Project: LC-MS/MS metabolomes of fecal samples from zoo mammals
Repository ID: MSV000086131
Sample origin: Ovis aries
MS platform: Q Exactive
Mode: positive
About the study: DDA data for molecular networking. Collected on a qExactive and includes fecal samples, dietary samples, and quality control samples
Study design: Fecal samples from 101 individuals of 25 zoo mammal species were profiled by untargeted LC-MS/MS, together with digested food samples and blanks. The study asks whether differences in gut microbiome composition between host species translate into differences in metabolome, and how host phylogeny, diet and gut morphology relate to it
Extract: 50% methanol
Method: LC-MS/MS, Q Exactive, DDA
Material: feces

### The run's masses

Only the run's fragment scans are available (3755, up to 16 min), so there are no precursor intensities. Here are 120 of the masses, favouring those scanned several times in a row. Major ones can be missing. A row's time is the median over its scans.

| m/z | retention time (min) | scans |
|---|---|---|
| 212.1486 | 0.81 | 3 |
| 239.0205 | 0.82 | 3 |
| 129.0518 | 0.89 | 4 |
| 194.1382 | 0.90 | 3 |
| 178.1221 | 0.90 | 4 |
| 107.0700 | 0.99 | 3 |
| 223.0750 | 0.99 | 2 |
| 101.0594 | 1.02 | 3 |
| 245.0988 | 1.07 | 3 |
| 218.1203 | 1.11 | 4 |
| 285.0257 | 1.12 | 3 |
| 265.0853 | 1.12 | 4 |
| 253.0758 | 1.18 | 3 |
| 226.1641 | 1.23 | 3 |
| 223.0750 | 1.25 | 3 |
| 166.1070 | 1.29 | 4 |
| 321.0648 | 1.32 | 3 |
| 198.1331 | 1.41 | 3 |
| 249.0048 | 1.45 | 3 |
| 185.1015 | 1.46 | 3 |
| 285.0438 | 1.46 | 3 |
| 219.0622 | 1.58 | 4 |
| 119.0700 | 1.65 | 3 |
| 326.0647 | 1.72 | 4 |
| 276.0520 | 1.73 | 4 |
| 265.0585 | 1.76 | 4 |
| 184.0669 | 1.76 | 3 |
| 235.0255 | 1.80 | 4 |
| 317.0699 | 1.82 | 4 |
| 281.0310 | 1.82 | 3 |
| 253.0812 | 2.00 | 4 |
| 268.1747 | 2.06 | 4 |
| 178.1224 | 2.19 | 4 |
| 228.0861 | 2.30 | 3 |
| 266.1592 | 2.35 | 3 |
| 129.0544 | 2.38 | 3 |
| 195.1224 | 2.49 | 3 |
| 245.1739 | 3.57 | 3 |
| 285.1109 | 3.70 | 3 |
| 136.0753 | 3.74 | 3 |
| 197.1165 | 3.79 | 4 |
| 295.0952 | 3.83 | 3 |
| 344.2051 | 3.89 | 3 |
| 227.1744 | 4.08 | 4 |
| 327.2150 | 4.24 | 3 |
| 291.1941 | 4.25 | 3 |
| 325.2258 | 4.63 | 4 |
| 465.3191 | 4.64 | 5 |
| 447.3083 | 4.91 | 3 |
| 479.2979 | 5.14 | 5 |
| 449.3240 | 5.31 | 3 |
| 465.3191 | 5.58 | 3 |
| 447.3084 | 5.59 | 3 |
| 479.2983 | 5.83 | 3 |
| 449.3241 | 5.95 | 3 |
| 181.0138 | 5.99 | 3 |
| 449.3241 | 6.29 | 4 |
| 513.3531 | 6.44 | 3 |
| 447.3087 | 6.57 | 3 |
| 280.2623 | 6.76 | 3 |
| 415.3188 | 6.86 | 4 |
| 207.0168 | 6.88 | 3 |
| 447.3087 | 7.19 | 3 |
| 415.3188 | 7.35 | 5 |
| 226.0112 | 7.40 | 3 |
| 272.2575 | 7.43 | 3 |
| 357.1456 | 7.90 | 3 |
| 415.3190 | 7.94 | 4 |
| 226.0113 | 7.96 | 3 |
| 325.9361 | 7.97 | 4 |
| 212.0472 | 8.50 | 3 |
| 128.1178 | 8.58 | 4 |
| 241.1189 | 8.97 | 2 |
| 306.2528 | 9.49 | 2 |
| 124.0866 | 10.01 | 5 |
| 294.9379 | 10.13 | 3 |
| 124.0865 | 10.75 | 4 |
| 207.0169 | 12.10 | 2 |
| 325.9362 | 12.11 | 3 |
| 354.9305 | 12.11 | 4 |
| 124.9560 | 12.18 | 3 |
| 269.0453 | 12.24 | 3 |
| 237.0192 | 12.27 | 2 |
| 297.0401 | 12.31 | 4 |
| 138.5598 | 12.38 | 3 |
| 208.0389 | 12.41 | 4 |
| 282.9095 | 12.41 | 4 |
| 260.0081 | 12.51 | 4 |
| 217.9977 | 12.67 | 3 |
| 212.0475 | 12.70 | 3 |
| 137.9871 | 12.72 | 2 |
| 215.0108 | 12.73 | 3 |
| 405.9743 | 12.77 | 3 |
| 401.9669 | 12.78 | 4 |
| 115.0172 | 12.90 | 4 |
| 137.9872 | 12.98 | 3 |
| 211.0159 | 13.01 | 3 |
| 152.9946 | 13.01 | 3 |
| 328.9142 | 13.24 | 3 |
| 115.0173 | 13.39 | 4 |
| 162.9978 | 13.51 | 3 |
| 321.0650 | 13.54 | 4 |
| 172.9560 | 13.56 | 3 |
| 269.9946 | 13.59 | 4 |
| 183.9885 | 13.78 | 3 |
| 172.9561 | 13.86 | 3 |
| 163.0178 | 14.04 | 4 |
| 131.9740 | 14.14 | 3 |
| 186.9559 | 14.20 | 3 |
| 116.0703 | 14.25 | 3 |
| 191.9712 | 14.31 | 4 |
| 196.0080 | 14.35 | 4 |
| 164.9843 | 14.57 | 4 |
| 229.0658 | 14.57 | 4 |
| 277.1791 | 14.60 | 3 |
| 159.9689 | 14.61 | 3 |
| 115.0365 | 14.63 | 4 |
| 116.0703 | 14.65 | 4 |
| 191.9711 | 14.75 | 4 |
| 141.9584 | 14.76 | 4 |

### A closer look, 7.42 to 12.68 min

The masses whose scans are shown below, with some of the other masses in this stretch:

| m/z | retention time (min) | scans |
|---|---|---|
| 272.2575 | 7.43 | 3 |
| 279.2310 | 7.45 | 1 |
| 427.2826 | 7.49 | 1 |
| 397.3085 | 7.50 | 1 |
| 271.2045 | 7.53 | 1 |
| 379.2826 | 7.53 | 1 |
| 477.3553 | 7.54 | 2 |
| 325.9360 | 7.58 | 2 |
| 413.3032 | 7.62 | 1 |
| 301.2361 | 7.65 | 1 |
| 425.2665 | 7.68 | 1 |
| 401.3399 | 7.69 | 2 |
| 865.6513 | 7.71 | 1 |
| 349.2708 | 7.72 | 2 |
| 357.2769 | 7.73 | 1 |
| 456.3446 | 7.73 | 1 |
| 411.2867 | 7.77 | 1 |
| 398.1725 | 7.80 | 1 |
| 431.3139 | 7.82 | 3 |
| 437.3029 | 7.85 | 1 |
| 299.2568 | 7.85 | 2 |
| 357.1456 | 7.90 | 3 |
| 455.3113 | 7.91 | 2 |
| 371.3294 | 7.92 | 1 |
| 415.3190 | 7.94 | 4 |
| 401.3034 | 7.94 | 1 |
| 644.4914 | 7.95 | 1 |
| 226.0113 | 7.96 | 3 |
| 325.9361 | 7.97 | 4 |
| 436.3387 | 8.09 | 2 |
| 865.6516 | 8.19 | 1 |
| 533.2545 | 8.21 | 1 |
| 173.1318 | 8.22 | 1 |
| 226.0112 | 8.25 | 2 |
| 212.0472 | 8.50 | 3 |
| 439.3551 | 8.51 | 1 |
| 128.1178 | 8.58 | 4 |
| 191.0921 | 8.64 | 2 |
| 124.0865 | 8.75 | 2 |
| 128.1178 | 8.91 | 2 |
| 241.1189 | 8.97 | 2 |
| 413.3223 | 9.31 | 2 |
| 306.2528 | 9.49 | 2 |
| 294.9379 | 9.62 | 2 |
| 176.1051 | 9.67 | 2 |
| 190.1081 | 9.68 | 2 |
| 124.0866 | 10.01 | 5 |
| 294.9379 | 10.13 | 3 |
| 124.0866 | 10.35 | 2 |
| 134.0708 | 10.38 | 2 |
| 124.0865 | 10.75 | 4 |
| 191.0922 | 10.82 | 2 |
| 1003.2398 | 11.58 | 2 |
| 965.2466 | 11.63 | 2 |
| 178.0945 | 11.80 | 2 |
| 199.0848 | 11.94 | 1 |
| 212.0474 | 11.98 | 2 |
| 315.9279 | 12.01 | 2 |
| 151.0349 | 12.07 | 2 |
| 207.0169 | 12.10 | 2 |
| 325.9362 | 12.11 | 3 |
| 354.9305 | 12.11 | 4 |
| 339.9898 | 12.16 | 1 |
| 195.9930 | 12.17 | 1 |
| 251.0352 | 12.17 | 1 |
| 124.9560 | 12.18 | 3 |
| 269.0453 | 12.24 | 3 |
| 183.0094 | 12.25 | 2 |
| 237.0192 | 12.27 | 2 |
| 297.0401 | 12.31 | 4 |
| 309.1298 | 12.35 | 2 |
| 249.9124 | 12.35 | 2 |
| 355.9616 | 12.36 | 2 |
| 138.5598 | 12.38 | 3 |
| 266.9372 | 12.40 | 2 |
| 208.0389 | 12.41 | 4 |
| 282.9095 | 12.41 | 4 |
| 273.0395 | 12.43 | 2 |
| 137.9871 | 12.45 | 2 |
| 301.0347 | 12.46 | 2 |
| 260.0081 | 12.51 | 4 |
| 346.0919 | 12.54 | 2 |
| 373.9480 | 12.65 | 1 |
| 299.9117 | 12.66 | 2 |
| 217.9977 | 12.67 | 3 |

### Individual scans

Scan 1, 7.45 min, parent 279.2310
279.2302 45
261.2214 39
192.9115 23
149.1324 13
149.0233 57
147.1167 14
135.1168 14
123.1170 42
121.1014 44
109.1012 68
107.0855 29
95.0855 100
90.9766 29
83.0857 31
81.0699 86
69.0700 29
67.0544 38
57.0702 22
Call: The ion is C18H31O2+.
Peak formulas, by exact mass: 57.0702 C4H9+ | 67.0544 C5H7+ | 69.0700 C5H9+ | 81.0699 C6H9+ | 83.0857 C6H11+ | 95.0855 C7H11+ | 107.0855 C8H11+ | 109.1012 C8H13+ | 121.1014 C9H13+ | 123.1170 C9H15+ | 135.1168 C10H15+ | 147.1167 C11H15+ | 149.1324 C11H17+ | 261.2214 C18H29O+ | 279.2302 C18H31O2+ (precursor)

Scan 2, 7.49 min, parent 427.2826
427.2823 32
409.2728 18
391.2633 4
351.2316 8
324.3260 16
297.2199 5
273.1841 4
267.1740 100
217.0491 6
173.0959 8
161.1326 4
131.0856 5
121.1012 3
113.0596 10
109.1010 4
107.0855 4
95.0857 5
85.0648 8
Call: The ion is C27H39O4+. Likely class: Steroids and steroid derivatives.
Peak formulas, by exact mass: 85.0648 C5H9O+ | 95.0857 C7H11+ | 113.0596 C6H9O2+ | 131.0856 C10H11+ | 173.0959 C12H13O+ | 217.0491 C12H9O4+ | 267.1740 C19H23O+ | 273.1841 C18H25O2+ | 351.2316 C24H31O2+ | 391.2633 C27H35O2+ | 409.2728 C27H37O3+ | 427.2823 C27H39O4+ (precursor)

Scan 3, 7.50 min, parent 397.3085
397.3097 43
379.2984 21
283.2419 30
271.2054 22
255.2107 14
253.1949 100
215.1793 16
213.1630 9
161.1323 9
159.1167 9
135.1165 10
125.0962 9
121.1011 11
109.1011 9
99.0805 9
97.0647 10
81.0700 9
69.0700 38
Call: The ion is C27H41O2+.
Peak formulas, by exact mass: 69.0700 C5H9+ | 81.0700 C6H9+ | 97.0647 C6H9O+ | 99.0805 C6H11O+ | 109.1011 C8H13+ | 121.1011 C9H13+ | 125.0962 C8H13O+ | 135.1165 C10H15+ | 159.1167 C12H15+ | 161.1323 C12H17+ | 213.1630 C16H21+ | 215.1793 C16H23+ | 253.1949 C19H25+ | 255.2107 C19H27+ | 271.2054 C19H27O+ | 283.2419 C21H31+ | 379.2984 C27H39O+ | 397.3097 C27H41O2+ (precursor)

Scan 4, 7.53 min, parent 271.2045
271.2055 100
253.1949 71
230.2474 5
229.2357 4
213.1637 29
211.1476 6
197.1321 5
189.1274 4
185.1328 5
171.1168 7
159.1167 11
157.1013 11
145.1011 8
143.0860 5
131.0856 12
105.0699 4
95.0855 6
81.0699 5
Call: The ion is C19H27O+. May be an in-source fragment.
Peak formulas, by exact mass: 81.0699 C6H9+ | 95.0855 C7H11+ | 105.0699 C8H9+ | 131.0856 C10H11+ | 143.0860 C11H11+ | 145.1011 C11H13+ | 157.1013 C12H13+ | 159.1167 C12H15+ | 171.1168 C13H15+ | 185.1328 C14H17+ | 189.1274 C13H17O+ | 197.1321 C15H17+ | 211.1476 C16H19+ | 213.1637 C16H21+ | 253.1949 C19H25+ | 271.2055 C19H27O+ (precursor)

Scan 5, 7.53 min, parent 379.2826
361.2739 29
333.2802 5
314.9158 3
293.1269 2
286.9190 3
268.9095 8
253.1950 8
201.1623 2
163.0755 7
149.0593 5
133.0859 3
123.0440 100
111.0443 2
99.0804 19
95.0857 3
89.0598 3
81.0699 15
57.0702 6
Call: The ion is C23H39O4+.
Peak formulas, by exact mass: 57.0702 C4H9+ | 81.0699 C6H9+ | 99.0804 C6H11O+ | 123.0440 C7H7O2+ | 149.0593 C9H9O2+ | 163.0755 C10H11O2+ | 361.2739 C23H37O3+

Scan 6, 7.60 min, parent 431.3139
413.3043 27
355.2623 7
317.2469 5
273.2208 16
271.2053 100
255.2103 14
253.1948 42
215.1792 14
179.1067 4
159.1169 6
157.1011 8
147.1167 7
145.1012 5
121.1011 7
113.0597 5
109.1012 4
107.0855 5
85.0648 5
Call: C27H43O4+; most likely C27H42O4 as [M+H]+. No structure assigned. Likely class: Steroids and steroid derivatives.
Peak formulas, by exact mass: 85.0648 C5H9O+ | 107.0855 C8H11+ | 109.1012 C8H13+ | 113.0597 C6H9O2+ | 121.1011 C9H13+ | 145.1012 C11H13+ | 147.1167 C11H15+ | 157.1011 C12H13+ | 159.1169 C12H15+ | 179.1067 C11H15O2+ | 215.1792 C16H23+ | 253.1948 C19H25+ | 255.2103 C19H27+ | 271.2053 C19H27O+ | 273.2208 C19H29O+ | 317.2469 C21H33O2+ | 355.2623 C24H35O2+ | 413.3043 C27H41O3+

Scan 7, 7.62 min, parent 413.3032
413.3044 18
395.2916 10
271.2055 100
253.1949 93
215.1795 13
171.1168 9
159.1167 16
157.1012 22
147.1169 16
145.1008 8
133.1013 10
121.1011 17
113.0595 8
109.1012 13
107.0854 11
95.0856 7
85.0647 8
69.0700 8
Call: The ion is C27H41O3+.
Peak formulas, by exact mass: 69.0700 C5H9+ | 85.0647 C5H9O+ | 95.0856 C7H11+ | 107.0854 C8H11+ | 109.1012 C8H13+ | 113.0595 C6H9O2+ | 121.1011 C9H13+ | 133.1013 C10H13+ | 145.1008 C11H13+ | 147.1169 C11H15+ | 157.1012 C12H13+ | 159.1167 C12H15+ | 171.1168 C13H15+ | 215.1795 C16H23+ | 253.1949 C19H25+ | 271.2055 C19H27O+ | 413.3044 C27H41O3+ (precursor)

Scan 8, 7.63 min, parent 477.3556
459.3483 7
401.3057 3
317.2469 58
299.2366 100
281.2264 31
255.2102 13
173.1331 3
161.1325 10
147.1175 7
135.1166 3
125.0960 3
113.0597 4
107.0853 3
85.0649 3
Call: The ion is C29H49O5+.
Peak formulas, by exact mass: 147.1175 C11H15+ | 161.1325 C12H17+ | 255.2102 C19H27+ | 299.2366 C21H31O+ | 317.2469 C21H33O2+ | 459.3483 C29H47O4+

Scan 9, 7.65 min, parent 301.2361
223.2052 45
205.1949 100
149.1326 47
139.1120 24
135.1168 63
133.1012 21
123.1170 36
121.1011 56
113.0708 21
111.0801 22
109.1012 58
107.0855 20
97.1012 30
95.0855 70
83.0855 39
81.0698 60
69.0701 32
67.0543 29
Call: C17H33O4+; most likely C17H32O4 as [M+H]+. No structure assigned.
Peak formulas, by exact mass: 67.0543 C5H7+ | 69.0701 C5H9+ | 81.0698 C6H9+ | 83.0855 C6H11+ | 95.0855 C7H11+ | 97.1012 C7H13+ | 107.0855 C8H11+ | 109.1012 C8H13+ | 111.0801 C7H11O+ | 121.1011 C9H13+ | 123.1170 C9H15+ | 133.1012 C10H13+ | 135.1168 C10H15+ | 139.1120 C9H15O+ | 149.1326 C11H17+ | 205.1949 C15H25+ | 223.2052 C15H27O+

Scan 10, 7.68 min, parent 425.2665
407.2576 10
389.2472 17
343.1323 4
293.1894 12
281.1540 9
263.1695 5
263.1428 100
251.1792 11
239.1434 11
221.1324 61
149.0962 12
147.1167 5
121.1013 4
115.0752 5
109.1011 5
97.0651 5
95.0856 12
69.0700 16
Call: The ion is C27H37O4+.
Peak formulas, by exact mass: 69.0700 C5H9+ | 95.0856 C7H11+ | 97.0651 C6H9O+ | 109.1011 C8H13+ | 115.0752 C6H11O2+ | 121.1013 C9H13+ | 147.1167 C11H15+ | 149.0962 C10H13O+ | 221.1324 C17H17+ | 239.1434 C17H19O+ | 251.1792 C19H23+ | 263.1428 C19H19O+ | 281.1540 C19H21O2+ | 293.1894 C21H25O+ | 389.2472 C27H33O2+ | 407.2576 C27H35O3+

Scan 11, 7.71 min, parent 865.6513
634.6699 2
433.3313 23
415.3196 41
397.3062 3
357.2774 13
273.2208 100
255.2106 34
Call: The ion is C54H89O8+.
Peak formulas, by exact mass: 255.2106 C19H27+ | 273.2208 C19H29O+ | 357.2774 C24H37O2+ | 415.3196 C27H43O3+ | 433.3313 C27H45O4+

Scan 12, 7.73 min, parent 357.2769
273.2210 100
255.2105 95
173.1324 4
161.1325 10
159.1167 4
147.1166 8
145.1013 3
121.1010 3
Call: The ion is C24H37O2+.
Peak formulas, by exact mass: 147.1166 C11H15+ | 161.1325 C12H17+ | 173.1324 C13H17+ | 255.2105 C19H27+ | 273.2210 C19H29O+

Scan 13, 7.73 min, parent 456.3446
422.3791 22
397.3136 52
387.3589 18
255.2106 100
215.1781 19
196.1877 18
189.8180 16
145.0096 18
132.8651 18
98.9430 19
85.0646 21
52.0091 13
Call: Ion formula probably C29H46NO3+.

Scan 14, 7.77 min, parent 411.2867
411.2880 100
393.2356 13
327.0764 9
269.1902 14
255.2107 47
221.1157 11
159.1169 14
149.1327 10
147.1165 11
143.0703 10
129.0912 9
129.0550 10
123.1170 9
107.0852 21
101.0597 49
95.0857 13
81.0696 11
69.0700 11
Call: The ion is C27H39O3+. This scan alone may not settle the call.
Peak formulas, by exact mass: 69.0700 C5H9+ | 81.0696 C6H9+ | 95.0857 C7H11+ | 101.0597 C5H9O2+ | 107.0852 C8H11+ | 123.1170 C9H15+ | 129.0550 C6H9O3+ | 129.0912 C7H13O2+ | 143.0703 C7H11O3+ | 147.1165 C11H15+ | 149.1327 C11H17+ | 159.1169 C12H15+ | 255.2107 C19H27+ | 269.1902 C19H25O+ | 411.2880 C27H39O3+ (precursor)

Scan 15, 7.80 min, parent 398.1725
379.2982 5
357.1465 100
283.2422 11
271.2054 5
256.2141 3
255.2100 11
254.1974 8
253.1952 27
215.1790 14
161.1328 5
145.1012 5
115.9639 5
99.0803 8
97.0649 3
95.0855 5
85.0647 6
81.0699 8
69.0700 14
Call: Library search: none. No formula scored well. Low-mass fragments fit 161.1328 C12H17+, 145.1012 C11H13+, 99.0803 C6H11O+, 95.0855 C7H11+, 85.0647 C5H9O+, 81.0699 C6H9+, 69.0700 C5H9+.

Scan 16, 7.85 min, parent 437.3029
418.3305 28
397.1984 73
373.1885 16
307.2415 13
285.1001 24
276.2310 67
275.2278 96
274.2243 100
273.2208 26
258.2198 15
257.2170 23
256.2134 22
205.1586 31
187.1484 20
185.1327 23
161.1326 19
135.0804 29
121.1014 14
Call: Ion formula probably C29H41O3+. Much of the strong signal is not assigned to this ion.

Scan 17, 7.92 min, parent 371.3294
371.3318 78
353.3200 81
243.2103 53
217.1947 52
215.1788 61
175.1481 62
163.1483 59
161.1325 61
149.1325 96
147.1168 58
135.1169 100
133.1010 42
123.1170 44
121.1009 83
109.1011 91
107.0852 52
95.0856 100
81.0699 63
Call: The ion is C26H43O+.
Peak formulas, by exact mass: 81.0699 C6H9+ | 95.0856 C7H11+ | 107.0852 C8H11+ | 109.1011 C8H13+ | 121.1009 C9H13+ | 123.1170 C9H15+ | 133.1010 C10H13+ | 135.1169 C10H15+ | 147.1168 C11H15+ | 149.1325 C11H17+ | 161.1325 C12H17+ | 163.1483 C12H19+ | 175.1481 C13H19+ | 215.1788 C16H23+ | 217.1947 C16H25+ | 243.2103 C18H27+ | 353.3200 C26H41+ | 371.3318 C26H43O+ (precursor)

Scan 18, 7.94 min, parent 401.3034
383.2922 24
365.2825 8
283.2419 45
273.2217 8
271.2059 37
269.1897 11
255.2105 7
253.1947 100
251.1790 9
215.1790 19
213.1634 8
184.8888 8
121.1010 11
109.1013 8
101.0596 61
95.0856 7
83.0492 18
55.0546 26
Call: The ion is C26H41O3+. Likely class: Steroids and steroid derivatives.
Peak formulas, by exact mass: 55.0546 C4H7+ | 83.0492 C5H7O+ | 95.0856 C7H11+ | 101.0596 C5H9O2+ | 109.1013 C8H13+ | 121.1010 C9H13+ | 213.1634 C16H21+ | 215.1790 C16H23+ | 253.1947 C19H25+ | 255.2105 C19H27+ | 269.1897 C19H25O+ | 271.2059 C19H27O+ | 273.2217 C19H29O+ | 283.2419 C21H31+ | 365.2825 C26H37O+

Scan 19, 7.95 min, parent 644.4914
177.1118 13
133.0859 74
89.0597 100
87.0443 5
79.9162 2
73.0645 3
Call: C32H70NO11+; most likely C32H66O11 as [M+NH4]+. No structure assigned.
Peak formulas, by exact mass: 87.0443 C4H7O2+ | 89.0597 C4H9O2+ | 133.0859 C6H13O3+ | 177.1118 C8H17O4+
Possible structures for C32H66O11 [M+NH4]+ (probability): CCCCCCCCCCCCOCCOCCOCCOCCOCCOCCOCCOCCOCCOCCO: 37% | CC(C)CC(C)CC(CC(C)C)OCCOCCOCCOCCOCCOCCOCCOCCOCCOCCO: 6% | CCCCCCCCCCC(C)OCCOCCOCCOCCOCCOCCOCCOCCOCCOCCO (in silico): 4% | something else: 53%

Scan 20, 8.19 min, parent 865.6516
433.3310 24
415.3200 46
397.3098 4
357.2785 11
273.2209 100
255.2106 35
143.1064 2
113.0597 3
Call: The ion is C54H89O8+.
Peak formulas, by exact mass: 255.2106 C19H27+ | 273.2209 C19H29O+ | 357.2785 C24H37O2+ | 415.3200 C27H43O3+ | 433.3310 C27H45O4+

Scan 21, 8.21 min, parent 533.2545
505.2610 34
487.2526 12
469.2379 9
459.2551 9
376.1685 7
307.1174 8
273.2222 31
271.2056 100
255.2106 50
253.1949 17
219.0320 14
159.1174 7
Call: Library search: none. Ranked ion formulas (unconfirmed): C31H38N2O4P+ 0.22. Precursor loses CO to 505.2610. Low-mass fragments fit 159.1174 C12H15+.

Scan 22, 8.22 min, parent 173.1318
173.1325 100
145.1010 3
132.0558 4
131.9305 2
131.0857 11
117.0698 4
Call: The ion is C13H17+.
Peak formulas, by exact mass: 117.0698 C9H9+ | 131.0857 C10H11+ | 145.1010 C11H13+ | 173.1325 C13H17+ (precursor)

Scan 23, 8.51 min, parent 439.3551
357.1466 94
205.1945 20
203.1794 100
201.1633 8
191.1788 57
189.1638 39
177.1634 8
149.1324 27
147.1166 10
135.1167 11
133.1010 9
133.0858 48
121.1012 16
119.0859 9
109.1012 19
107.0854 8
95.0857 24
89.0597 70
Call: The ion is C30H47O2+.
Peak formulas, by exact mass: 95.0857 C7H11+ | 107.0854 C8H11+ | 109.1012 C8H13+ | 119.0859 C9H11+ | 121.1012 C9H13+ | 133.1010 C10H13+ | 135.1167 C10H15+ | 147.1166 C11H15+ | 149.1324 C11H17+ | 177.1634 C13H21+ | 189.1638 C14H21+ | 191.1788 C14H23+ | 201.1633 C15H21+ | 203.1794 C15H23+ | 205.1945 C15H25+
Possible structures (probability): Oleanolic acid, CC1(C)CCC2(C(=O)O)CCC3(C)C(=CCC4C5(C)CCC(O)C(C)(C)C5CCC43C)C2C1 as [M+H-H2O]+: 17% | CC(C)C1=C2CCC3(C)C(CCC4C5C6OC(=O)C5(CCC6(C)C)CCC43C)C2(C)CC1 as [M+H]+: 6% | Ursolic acid (Malol), CC1CC(C(=O)O)C2CCC3(C)C(=CCC4C5(C)CCC(O)C(C)(C)C5CCC43C)C2C1C as [M+H-H2O]+: 5% | CC1(C)CCC2(C(=O)O)CCC3(C)C(=CCC4C5(C)CC=CC(C)(C)C5CCC43C)C2C1 as [M+H]+: 4% | Dulcioic acid, CC1C(C(=O)O)CCC2(C)CCC3(C)C(=CCC4C5(C)CCC(O)C(C)(C)C5CCC43C)C12 as [M+H-H2O]+: 4% | something else: 64%

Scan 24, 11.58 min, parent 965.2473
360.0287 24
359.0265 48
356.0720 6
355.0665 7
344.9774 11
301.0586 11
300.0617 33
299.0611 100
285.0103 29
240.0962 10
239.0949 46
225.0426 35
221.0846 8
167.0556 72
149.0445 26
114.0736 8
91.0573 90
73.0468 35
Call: Likely siloxane background ion.

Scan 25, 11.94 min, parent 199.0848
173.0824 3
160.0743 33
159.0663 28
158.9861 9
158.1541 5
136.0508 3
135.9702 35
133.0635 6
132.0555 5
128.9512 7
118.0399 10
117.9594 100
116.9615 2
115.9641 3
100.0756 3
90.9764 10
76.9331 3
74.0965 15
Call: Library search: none. No formula scored well. Low-mass fragments fit 159.0663 C8H7N4+, 132.0555 C7H6N3+, 74.0965 C4H12N+.

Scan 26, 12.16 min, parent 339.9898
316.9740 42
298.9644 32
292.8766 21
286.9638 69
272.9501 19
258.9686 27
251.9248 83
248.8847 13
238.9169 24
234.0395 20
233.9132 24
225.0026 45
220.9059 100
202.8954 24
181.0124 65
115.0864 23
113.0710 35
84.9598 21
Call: Likely inorganic or metal-containing ion.

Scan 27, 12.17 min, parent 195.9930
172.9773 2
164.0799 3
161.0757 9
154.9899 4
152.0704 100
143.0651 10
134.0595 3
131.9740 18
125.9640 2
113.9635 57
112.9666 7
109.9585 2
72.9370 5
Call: Likely inorganic or metal-containing ion. This scan alone may not settle the call.

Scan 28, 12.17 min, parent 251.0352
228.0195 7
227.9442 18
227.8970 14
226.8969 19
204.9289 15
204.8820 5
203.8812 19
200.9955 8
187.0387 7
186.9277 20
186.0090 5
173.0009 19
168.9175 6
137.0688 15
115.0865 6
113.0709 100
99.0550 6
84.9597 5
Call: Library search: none. No formula scored well. Low-mass fragments fit 115.0865 C5H11N2O+, 113.0709 C5H9N2O+.

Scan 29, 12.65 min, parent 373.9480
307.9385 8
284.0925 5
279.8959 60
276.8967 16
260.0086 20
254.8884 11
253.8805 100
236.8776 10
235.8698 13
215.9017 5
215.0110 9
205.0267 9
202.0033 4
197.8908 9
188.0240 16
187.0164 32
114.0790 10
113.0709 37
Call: Likely inorganic or metal-containing ion.

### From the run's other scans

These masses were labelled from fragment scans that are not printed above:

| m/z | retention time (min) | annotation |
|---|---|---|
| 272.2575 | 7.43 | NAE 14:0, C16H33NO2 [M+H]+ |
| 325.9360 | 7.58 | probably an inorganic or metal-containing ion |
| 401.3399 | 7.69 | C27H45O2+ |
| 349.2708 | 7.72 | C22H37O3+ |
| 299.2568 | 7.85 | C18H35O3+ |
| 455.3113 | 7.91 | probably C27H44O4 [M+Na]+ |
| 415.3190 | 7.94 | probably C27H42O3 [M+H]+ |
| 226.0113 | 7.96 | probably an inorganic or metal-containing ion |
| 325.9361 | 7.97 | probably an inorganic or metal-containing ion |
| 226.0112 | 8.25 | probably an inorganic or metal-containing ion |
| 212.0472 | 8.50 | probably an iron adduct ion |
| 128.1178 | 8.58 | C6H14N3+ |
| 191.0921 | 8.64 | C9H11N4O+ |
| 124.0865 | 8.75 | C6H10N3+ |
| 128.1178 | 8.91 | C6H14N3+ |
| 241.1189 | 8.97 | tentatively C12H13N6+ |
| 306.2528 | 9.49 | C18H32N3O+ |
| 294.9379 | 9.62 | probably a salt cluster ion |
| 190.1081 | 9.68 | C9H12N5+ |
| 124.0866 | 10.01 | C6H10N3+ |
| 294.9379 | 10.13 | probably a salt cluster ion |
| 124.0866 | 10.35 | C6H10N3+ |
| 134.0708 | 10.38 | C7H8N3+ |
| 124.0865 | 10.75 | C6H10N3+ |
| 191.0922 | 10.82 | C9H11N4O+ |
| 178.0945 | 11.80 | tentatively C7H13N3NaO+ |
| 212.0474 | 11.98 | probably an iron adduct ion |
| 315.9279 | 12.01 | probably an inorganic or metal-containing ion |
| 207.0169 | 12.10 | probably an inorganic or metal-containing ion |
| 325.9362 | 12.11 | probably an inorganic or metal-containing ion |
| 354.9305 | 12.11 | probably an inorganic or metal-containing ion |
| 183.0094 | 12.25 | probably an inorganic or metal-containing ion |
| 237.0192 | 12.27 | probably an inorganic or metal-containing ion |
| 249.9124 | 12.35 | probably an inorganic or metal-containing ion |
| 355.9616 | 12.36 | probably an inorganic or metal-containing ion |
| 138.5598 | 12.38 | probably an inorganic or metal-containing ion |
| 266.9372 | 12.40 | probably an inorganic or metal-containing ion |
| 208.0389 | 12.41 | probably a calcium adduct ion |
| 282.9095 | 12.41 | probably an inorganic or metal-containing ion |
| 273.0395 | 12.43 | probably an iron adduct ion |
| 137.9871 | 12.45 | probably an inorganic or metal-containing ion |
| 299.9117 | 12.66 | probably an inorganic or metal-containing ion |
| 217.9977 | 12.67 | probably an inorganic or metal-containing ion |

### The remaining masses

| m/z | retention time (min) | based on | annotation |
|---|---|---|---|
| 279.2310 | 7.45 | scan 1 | C18H31O2+ |
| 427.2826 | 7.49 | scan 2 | C27H39O4+ |
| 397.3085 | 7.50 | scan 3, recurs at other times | C27H41O2+ (perhaps background, or a peak's tail) |
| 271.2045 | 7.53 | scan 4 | C19H27O+ |
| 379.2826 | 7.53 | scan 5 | C23H39O4+ |
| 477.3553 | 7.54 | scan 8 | C29H49O5+ |
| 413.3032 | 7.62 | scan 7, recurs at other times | C27H41O3+ (perhaps background, or a peak's tail) |
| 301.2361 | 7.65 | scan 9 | probably C17H32O4 [M+H]+ |
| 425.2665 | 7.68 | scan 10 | C27H37O4+ |
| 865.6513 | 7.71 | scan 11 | C54H89O8+ |
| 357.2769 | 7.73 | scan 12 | C24H37O2+ |
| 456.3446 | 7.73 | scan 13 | tentatively C29H46NO3+ |
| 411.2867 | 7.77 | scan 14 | probably C27H39O3+ |
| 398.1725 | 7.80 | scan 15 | unknown |
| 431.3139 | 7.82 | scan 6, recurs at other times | probably C27H42O4 [M+H]+ (perhaps background, or a peak's tail) |
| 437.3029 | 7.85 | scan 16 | tentatively C29H41O3+ (the spectrum may be mixed) |
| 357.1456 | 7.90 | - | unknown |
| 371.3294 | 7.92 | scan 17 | C26H43O+ |
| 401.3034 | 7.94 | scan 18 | C26H41O3+ |
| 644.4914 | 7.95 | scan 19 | probably C32H66O11 [M+NH4]+, in a PEG-type series, so probably a contaminant |
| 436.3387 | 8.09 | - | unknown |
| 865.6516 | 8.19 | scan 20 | C54H89O8+ |
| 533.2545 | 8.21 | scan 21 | unknown |
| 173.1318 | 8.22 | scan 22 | C13H17+ |
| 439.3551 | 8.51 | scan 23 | C30H47O2+ |
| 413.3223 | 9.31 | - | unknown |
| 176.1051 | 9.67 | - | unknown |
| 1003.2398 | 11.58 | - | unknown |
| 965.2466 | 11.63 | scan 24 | probably a siloxane background ion |
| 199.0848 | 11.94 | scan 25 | unknown |
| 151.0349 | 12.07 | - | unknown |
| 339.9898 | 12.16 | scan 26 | probably an inorganic or metal-containing ion |
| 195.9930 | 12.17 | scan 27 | probably an inorganic or metal-containing ion |
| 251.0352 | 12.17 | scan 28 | unknown |
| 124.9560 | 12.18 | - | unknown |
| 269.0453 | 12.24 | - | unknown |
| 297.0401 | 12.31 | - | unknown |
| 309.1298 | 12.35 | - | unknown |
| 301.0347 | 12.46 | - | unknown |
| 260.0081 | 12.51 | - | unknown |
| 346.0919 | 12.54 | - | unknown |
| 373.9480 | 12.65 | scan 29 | probably an inorganic or metal-containing ion |